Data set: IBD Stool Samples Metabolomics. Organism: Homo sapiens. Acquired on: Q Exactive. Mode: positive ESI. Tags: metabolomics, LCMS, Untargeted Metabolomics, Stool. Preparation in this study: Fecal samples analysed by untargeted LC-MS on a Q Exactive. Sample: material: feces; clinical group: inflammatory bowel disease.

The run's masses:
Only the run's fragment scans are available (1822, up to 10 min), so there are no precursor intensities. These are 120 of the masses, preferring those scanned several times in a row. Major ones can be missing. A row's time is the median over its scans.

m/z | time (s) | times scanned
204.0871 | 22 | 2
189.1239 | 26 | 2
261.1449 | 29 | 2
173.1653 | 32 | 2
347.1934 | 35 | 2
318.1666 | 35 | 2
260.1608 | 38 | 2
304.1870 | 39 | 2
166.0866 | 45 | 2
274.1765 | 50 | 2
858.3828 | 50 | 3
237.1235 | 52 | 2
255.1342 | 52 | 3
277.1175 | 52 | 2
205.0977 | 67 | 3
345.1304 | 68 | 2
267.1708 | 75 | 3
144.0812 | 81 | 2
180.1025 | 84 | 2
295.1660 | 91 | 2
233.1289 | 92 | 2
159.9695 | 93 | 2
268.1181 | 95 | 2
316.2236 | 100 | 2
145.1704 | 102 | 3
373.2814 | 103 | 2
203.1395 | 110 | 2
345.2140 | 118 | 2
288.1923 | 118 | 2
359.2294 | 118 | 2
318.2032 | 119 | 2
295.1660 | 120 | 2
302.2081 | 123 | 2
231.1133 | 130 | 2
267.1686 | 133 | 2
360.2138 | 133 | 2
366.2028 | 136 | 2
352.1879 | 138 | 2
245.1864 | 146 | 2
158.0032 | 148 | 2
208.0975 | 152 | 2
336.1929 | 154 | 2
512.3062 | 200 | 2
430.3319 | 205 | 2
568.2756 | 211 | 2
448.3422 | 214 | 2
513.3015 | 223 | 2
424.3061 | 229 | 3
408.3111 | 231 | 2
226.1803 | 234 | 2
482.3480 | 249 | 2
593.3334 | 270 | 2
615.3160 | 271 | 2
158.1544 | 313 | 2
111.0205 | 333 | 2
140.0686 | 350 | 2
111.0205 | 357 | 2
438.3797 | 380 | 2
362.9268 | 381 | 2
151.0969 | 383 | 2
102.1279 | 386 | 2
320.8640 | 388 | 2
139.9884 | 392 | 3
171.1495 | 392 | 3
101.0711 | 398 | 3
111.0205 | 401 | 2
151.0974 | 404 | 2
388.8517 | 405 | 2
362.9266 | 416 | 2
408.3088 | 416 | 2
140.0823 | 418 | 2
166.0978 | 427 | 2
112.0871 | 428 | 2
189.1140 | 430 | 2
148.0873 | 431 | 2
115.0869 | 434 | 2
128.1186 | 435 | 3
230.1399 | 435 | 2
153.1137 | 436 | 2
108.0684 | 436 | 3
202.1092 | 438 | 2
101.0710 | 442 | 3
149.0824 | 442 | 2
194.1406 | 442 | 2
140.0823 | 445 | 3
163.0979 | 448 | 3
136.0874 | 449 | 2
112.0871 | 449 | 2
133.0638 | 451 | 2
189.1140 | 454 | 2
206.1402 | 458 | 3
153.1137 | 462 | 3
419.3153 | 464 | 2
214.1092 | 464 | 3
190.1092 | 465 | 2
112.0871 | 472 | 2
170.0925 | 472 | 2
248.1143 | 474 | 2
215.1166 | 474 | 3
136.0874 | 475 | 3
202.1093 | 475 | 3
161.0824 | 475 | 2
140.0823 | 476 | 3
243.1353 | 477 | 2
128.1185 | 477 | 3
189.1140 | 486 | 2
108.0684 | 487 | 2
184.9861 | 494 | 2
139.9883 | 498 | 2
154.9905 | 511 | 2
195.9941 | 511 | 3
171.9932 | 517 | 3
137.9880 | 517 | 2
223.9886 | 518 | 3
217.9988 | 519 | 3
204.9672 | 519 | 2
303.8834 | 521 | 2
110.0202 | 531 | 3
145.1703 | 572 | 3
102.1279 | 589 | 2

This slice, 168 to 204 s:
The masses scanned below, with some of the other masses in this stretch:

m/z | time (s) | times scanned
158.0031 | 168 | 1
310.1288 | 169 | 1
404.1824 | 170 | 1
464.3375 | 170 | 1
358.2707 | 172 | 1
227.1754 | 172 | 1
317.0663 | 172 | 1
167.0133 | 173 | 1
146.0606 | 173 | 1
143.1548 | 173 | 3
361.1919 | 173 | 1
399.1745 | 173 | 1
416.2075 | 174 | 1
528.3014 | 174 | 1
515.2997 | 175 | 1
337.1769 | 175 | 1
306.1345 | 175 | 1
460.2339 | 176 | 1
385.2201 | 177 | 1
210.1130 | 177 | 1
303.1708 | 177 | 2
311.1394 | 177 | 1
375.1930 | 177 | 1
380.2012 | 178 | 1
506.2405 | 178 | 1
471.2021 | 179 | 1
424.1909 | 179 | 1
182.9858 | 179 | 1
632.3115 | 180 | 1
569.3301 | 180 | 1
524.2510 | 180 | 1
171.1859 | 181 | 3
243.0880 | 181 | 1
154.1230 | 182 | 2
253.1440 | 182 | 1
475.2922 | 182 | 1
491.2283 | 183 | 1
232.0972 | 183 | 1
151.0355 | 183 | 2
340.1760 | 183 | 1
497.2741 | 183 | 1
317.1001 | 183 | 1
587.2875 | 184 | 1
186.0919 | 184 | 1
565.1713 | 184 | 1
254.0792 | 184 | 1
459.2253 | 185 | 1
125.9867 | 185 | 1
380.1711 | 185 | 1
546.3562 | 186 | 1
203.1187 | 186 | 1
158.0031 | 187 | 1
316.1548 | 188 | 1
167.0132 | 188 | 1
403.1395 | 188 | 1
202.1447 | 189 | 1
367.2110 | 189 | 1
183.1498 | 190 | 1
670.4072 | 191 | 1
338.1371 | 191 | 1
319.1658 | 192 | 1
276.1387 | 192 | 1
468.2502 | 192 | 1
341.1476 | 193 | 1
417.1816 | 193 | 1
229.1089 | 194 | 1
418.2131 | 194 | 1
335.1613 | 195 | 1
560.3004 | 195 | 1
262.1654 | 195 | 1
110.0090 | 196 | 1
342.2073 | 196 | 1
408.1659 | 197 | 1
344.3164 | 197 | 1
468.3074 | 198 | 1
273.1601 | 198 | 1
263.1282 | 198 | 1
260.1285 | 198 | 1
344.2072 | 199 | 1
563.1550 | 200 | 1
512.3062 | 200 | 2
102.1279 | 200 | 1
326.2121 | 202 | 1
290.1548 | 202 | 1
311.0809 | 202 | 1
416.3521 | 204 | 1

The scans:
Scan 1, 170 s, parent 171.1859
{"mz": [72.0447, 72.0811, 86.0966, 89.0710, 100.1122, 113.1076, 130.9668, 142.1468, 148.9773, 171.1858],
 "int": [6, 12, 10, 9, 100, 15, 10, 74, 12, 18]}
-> C10H23N2+; most likely C10H22N2 as [M+H]+. No structure assigned. Estimated probability 0.88.
Chance of each structure for C10H22N2 [M+H]+: N,N,N',N'-tetraethylethene-1,2-diamine, CCN(C=CN(CC)CC)CC, p=0.17 | not listed, p=0.83

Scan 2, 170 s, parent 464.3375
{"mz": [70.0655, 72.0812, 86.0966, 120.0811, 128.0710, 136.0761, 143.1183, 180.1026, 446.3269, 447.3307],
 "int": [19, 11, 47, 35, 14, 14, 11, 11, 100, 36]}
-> Precursor loses H2O to 446.3269. C27H46NO5+; most likely C27H45NO5 as [M+H]+. No structure assigned. Estimated probability 0.81.
Chance of each structure for C27H45NO5 [M+H]+: CC1CCC2N(C1)CC1C(C(O)CC3(O)C1CC1C3CC(O)C3CC(O)CCC31C)C2(C)O, p=0.18 | not listed, p=0.82

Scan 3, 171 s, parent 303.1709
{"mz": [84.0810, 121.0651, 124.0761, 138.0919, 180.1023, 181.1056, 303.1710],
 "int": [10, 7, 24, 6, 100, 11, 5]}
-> Assigned product ions: 180.1023 C10H14NO2+, 124.0761 C7H10NO+, 84.0810 C5H10N+. Tentative composition C17H23N2O3+. Estimated probability 0.53.

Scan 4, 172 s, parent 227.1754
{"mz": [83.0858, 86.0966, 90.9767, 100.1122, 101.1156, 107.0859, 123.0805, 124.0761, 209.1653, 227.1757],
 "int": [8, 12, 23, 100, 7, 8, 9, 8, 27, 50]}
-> Precursor loses H2O to 209.1653. C12H23N2O2+; most likely C12H22N2O2 as [M+H]+. No structure assigned. Estimated probability 0.77.

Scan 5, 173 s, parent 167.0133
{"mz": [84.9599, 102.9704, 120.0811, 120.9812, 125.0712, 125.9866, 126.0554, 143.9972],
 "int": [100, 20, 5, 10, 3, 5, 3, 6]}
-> Likely inorganic or metal-containing ion. Estimated probability 0.80.

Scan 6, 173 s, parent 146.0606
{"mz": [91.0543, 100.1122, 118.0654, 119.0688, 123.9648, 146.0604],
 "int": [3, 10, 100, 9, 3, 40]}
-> Ion formula C9H8NO+; adduct and structure open. Estimated probability 1.00. Likely class: Indoles and derivatives. May be an in-source fragment.

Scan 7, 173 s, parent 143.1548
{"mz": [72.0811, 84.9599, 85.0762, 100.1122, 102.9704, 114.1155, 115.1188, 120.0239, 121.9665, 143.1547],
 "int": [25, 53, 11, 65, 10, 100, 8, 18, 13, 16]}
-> C8H19N2+; most likely C8H18N2 as [M+H]+. No structure assigned. Estimated probability 0.74.

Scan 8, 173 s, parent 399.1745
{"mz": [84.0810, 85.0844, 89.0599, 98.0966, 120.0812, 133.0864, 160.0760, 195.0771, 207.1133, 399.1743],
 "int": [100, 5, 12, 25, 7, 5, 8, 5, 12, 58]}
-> Ranked ion formulas (unconfirmed): C22H27N2O3S+ 0.73. Top candidate: [M+H]+ of C22H26N2O3S. Assuming C22H27N2O3S+: peaks explained: 207.1133 C11H15N2O2+, 195.0771 C9H11N2O3+, 160.0760 C10H10NO+, 120.0812 C8H10N+, 98.0966 C6H12N+, 84.0810 C5H10N+.

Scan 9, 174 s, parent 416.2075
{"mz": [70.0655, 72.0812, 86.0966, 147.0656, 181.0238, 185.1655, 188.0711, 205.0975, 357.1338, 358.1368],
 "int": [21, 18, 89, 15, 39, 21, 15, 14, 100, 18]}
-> Precursor loses C3H9N to 357.1338. Tentative composition C23H30NO6+. A better scan would help confirm this. Estimated probability 0.74.

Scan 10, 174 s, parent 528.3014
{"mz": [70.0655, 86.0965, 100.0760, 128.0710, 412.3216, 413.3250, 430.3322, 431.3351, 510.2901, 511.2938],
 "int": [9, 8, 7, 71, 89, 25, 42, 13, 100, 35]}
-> Precursor loses H2O to 510.2901. Tentative composition C27H46NO7S+. Estimated probability 0.56.

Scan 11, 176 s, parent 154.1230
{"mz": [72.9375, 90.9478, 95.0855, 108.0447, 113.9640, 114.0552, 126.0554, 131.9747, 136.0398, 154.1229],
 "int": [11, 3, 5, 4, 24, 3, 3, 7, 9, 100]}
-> Tentative composition C9H16NO+. A better scan would help confirm this.

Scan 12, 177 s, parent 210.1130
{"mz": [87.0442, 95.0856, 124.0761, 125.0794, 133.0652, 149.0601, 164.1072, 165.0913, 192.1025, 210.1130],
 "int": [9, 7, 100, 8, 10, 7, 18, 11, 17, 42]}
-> C11H16NO3+; most likely C11H15NO3 as [M+H]+. No structure assigned. Estimated probability 0.79.

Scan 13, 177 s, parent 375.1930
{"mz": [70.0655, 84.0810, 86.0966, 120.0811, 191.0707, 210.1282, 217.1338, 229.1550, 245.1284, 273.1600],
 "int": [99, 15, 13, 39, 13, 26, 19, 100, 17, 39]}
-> By mass alone: 120.0811 C8H10N+, 86.0966 C5H12N+, 84.0810 C5H10N+, 70.0655 C4H8N+. Commonly read as 120.0811 (phenylalanine immonium), 70.0655 (proline immonium), though other structures fit. Ranked ion formulas (unconfirmed): C20H27N2O5+ 0.20.

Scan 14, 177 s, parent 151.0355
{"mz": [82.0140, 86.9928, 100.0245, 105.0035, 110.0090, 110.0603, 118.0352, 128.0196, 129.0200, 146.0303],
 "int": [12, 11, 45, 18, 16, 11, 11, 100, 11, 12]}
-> Likely magnesium adduct ion: MgC5H7N2O2+. Estimated probability 0.79.

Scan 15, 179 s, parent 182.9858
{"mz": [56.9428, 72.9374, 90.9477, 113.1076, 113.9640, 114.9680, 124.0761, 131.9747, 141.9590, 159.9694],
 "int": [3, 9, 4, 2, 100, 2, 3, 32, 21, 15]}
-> Likely inorganic or metal-containing ion. Estimated probability 0.80.

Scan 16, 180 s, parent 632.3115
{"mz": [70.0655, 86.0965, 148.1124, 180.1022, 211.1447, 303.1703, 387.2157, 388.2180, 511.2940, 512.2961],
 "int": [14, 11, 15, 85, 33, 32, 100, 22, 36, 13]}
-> By mass alone: 148.1124 C10H14N+, 86.0965 C5H12N+, 70.0655 C4H8N+.

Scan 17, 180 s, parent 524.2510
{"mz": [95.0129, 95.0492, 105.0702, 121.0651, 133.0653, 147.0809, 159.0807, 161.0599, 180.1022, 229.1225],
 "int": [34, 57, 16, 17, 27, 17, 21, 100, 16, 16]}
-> Tentative composition C26H38NO10+. This ion alone may not settle the call. Estimated probability 0.72.

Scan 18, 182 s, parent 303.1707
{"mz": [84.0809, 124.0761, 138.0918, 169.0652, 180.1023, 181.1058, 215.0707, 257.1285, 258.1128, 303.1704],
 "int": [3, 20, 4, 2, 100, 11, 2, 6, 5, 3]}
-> Tentative composition C17H23N2O3+. Estimated probability 0.53.

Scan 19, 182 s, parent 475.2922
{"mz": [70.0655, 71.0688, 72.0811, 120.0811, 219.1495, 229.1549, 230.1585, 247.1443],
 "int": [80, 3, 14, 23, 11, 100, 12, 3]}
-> Ion formula C25H39N4O5+; adduct and structure open. Estimated probability 1.00. Likely class: Polypeptides.

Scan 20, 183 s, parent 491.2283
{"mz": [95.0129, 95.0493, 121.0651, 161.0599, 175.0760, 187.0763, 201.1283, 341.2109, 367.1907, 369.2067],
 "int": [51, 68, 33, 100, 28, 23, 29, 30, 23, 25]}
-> By mass alone: 121.0651 C8H9O+, 95.0493 C6H7O+, 95.0129 C5H3O2+.

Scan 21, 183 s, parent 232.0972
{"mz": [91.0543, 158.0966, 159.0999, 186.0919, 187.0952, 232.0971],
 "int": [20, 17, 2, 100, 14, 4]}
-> C13H14NO3+; most likely C13H13NO3 as [M+H]+. No structure assigned. Estimated probability 0.89.

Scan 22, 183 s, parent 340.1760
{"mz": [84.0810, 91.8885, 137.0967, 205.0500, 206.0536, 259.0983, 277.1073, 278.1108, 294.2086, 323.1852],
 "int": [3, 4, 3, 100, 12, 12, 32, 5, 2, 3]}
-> C17H26NO6+; most likely C17H22O6 as [M+NH4]+. No structure assigned. Much of the strong signal is not assigned to this ion.

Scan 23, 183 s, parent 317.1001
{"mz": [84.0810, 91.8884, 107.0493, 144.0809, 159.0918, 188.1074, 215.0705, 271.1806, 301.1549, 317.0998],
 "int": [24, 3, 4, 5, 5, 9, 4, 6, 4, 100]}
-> By mass alone: 159.0918 C10H11N2+, 144.0809 C10H10N+, 107.0493 C7H7O+, 84.0810 C5H10N+. Commonly read as 159.0918 (tryptophan immonium), 84.0810 (lysine or pipecolate immonium), though other structures fit.

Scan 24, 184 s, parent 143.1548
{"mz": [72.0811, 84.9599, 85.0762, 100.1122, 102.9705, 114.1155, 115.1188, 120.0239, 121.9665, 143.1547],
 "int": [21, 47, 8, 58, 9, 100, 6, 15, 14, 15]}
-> C8H19N2+; most likely C8H18N2 as [M+H]+. No structure assigned. Estimated probability 0.74.

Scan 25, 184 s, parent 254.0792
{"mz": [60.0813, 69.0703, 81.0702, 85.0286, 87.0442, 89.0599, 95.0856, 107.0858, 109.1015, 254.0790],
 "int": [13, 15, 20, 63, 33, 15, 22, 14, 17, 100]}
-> Elutes with scan 21, and together they fit one molecule, C13H13NO3, as [M+H]+ there and [M+Na]+ here. That would make the ion C13H13NNaO3+.

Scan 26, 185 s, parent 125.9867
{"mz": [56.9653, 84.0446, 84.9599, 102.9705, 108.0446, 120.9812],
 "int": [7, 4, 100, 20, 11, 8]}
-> Likely calcium adduct ion: CaC3H4NO2+. Estimated probability 0.65.

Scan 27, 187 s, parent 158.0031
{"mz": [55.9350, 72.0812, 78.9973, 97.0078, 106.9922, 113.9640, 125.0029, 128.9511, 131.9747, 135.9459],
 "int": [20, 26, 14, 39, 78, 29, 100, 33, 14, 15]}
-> Unassigned.

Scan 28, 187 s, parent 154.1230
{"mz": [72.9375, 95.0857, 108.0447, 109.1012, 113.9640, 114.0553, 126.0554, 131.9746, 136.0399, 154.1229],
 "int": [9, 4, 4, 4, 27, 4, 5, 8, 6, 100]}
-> Precursor loses CH3NO to 109.1012. Tentative composition C9H16NO+. A better scan would help confirm this.

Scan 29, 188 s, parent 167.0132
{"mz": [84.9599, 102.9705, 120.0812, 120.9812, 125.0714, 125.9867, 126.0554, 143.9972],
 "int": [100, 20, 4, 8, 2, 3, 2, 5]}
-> Likely inorganic or metal-containing ion. Estimated probability 0.80.

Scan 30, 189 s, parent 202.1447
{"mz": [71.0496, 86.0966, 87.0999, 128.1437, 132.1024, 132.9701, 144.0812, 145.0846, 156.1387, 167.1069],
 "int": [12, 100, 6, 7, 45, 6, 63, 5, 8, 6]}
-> C10H20NO3+; most likely C10H19NO3 as [M+H]+. No structure assigned. Estimated probability 0.93. Likely class: Carboxylic acids and derivatives.

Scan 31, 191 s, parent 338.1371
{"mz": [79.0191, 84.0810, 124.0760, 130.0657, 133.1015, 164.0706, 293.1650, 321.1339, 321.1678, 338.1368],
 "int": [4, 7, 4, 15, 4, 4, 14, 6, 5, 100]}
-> Tentative composition C18H21NNaO4+. Estimated probability 0.70.

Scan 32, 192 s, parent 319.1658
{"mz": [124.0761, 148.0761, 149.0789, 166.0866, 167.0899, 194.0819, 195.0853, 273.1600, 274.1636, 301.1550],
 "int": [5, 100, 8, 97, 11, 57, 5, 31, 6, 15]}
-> Assigned ions: 273.1600 C16H21N2O2+, 194.0819 C10H12NO3+, 166.0866 C9H12NO2+, 148.0761 C9H10NO+. C17H23N2O4+; most likely C17H22N2O4 as [M+H]+. No structure assigned. Estimated probability 0.96.

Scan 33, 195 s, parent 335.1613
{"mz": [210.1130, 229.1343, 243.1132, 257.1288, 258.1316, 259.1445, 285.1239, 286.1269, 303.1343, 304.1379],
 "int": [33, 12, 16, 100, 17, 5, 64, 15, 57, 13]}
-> Peaks explained: 303.1343 C16H19N2O4+, 285.1239 C16H17N2O3+, 257.1288 C15H17N2O2+, 243.1132 C14H15N2O2+, 229.1343 C14H17N2O+, 210.1130 C11H16NO3+. C17H23N2O5+; most likely C17H22N2O5 as [M+H]+. No structure assigned. Estimated probability 0.98.

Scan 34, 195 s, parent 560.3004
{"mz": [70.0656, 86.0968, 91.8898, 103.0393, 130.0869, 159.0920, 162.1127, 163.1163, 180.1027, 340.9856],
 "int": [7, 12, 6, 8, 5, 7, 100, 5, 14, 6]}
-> By mass alone: 162.1127 C7H16NO3+, 159.0920 C10H11N2+, 103.0393 C4H7O3+, 86.0968 C5H12N+, 70.0656 C4H8N+. Ranked ion formulas (unconfirmed): C26H46N3O8S+ 0.24.

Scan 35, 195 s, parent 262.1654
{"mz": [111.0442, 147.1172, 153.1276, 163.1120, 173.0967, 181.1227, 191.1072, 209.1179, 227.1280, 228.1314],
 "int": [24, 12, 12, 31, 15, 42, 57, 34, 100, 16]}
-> Ion formula C12H24NO5+; adduct and structure open. Estimated probability 1.00.

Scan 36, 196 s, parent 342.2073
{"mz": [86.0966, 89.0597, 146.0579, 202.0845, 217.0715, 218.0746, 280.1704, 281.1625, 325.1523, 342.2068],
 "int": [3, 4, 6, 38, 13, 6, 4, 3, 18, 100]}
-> By mass alone: 89.0597 C4H9O2+, 86.0966 C5H12N+.

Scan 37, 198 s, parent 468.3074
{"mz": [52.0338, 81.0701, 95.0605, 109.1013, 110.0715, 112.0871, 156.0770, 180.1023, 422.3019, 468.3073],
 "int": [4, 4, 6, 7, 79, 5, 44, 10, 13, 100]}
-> Assigned ions: 422.3019 C23H40N3O4+, 180.1023 C10H14NO2+, 156.0770 C6H10N3O2+, 110.0715 C5H8N3+, 109.1013 C8H13+, 95.0605 C5H7N2+. C24H42N3O6+; most likely C24H41N3O6 as [M+H]+. No structure assigned. Estimated probability 0.94.

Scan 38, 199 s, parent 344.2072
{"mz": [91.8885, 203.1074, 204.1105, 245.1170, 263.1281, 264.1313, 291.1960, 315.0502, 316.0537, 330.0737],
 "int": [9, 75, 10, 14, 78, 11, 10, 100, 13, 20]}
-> Ion formula C17H30NO6+; adduct and structure open. A better scan would help confirm this. Much of the strong signal is not assigned to this ion.

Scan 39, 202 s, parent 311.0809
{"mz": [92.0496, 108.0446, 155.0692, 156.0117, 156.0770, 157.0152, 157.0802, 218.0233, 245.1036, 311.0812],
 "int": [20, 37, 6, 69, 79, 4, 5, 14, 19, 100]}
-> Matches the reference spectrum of Sulfadimethoxine. Formula C12H14N4O4S, ion [M+H]+, structure COc1cc(NS(=O)(=O)c2ccc(N)cc2)nc(OC)n1. Ambiguous: Sulfadoxine (COc1ncnc(NS(=O)(=O)c2ccc(N)cc2)c1OC) fits too.

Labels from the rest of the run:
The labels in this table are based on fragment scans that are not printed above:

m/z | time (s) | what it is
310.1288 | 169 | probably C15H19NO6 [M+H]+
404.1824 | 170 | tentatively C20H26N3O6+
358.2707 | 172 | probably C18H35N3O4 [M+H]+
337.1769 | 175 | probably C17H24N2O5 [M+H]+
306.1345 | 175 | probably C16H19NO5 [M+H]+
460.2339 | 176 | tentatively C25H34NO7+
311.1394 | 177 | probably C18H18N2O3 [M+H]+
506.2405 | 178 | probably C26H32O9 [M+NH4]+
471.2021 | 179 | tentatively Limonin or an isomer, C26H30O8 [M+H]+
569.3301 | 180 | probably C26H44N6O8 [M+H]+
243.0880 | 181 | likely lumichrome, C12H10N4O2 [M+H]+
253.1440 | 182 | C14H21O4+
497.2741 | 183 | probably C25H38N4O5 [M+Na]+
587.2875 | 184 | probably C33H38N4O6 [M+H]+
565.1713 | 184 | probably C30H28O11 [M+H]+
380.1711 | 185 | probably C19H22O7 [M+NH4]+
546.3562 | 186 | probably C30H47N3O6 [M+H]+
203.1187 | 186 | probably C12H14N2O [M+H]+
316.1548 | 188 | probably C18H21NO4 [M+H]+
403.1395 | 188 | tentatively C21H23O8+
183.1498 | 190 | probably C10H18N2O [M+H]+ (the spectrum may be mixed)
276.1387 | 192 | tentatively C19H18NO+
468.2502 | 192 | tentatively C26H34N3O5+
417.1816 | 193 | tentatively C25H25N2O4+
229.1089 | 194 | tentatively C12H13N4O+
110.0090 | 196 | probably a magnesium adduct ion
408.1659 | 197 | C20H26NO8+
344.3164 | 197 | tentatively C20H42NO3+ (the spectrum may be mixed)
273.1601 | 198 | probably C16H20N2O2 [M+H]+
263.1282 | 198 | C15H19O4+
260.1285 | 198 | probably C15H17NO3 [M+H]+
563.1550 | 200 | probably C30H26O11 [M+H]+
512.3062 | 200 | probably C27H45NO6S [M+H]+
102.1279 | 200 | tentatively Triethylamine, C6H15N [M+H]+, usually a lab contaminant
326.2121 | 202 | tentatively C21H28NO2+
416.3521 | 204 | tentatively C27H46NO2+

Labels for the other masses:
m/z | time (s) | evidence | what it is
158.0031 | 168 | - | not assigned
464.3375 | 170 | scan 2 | probably C27H45NO5 [M+H]+
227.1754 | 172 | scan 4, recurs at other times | probably C12H22N2O2 [M+H]+ (perhaps background, or a peak's tail)
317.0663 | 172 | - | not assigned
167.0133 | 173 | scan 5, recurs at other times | probably an inorganic or metal-containing ion (perhaps background, or a peak's tail)
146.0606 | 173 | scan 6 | C9H8NO+
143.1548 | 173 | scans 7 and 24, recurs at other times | probably C8H18N2 [M+H]+ (perhaps background, or a peak's tail)
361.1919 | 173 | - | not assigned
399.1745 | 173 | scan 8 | not assigned
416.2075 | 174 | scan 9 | tentatively C23H30NO6+
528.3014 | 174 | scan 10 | tentatively C27H46NO7S+
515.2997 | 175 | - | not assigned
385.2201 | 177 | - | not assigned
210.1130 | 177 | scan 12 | probably C11H15NO3 [M+H]+
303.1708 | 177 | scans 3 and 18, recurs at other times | tentatively C17H23N2O3+ (perhaps background, or a peak's tail)
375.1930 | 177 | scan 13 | not assigned
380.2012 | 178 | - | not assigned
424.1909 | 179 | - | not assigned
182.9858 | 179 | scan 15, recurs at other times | probably an inorganic or metal-containing ion (perhaps background, or a peak's tail)
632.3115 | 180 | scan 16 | not assigned
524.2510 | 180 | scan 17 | tentatively C26H38NO10+
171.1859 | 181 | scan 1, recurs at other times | probably C10H22N2 [M+H]+ (perhaps background, or a peak's tail)
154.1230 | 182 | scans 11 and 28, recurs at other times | tentatively C9H16NO+ (perhaps background, or a peak's tail)
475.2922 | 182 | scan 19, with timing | probably [M+H]+ of the molecule that gives 497.2741 (C25H38N4O5)
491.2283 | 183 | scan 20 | not assigned
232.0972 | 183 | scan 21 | probably C13H13NO3 [M+H]+
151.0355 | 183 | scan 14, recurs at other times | probably a magnesium adduct ion (perhaps background, or a peak's tail)
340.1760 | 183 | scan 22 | probably C17H22O6 [M+NH4]+ (the spectrum may be mixed)
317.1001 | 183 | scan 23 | not assigned
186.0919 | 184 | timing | probably [M+H-NH3]+ of the molecule that gives 203.1187 (C12H14N2O)
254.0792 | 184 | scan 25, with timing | probably [M+Na]+ of the molecule that gives 232.0972 (C13H13NO3)
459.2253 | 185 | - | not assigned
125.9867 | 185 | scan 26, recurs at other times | probably a calcium adduct ion (perhaps background, or a peak's tail)
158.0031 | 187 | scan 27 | not assigned
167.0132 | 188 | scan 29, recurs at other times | probably an inorganic or metal-containing ion (perhaps background, or a peak's tail)
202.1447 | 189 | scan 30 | probably C10H19NO3 [M+H]+
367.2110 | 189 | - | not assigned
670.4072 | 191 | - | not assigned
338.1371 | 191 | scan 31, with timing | probably [M+Na]+ of the molecule that gives 316.1548 (C18H21NO4)
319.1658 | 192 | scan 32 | probably C17H22N2O4 [M+H]+
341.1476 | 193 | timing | probably [M+Na]+ of the molecule that gives 319.1658 (C17H22N2O4)
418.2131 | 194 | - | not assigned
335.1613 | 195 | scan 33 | probably C17H22N2O5 [M+H]+
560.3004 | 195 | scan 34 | not assigned
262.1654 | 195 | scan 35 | C12H24NO5+
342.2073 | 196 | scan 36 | not assigned
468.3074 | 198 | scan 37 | probably C24H41N3O6 [M+H]+
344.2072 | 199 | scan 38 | probably C17H30NO6+ (the spectrum may be mixed)
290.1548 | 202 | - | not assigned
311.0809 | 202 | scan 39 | putatively Sulfadimethoxine or an isomer, C12H14N4O4S [M+H]+, often an added standard

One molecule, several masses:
- At 183 s, 2 masses probably come from one molecule, C13H13NO3: 232.0972 [M+H]+ and 254.0792 [M+Na]+.
- At 183 s, 2 masses probably come from one molecule, C25H38N4O5: 497.2741 [M+Na]+ and 475.2922 [M+H]+.
- At 186 s, 2 masses probably come from one molecule, C12H14N2O: 203.1187 [M+H]+ and 186.0919 [M+H-NH3]+.
- At 188 s, 2 masses probably come from one molecule, C18H21NO4: 316.1548 [M+H]+ and 338.1371 [M+Na]+.
- At 192 s, 2 masses probably come from one molecule, C17H22N2O4: 319.1658 [M+H]+ and 341.1476 [M+Na]+.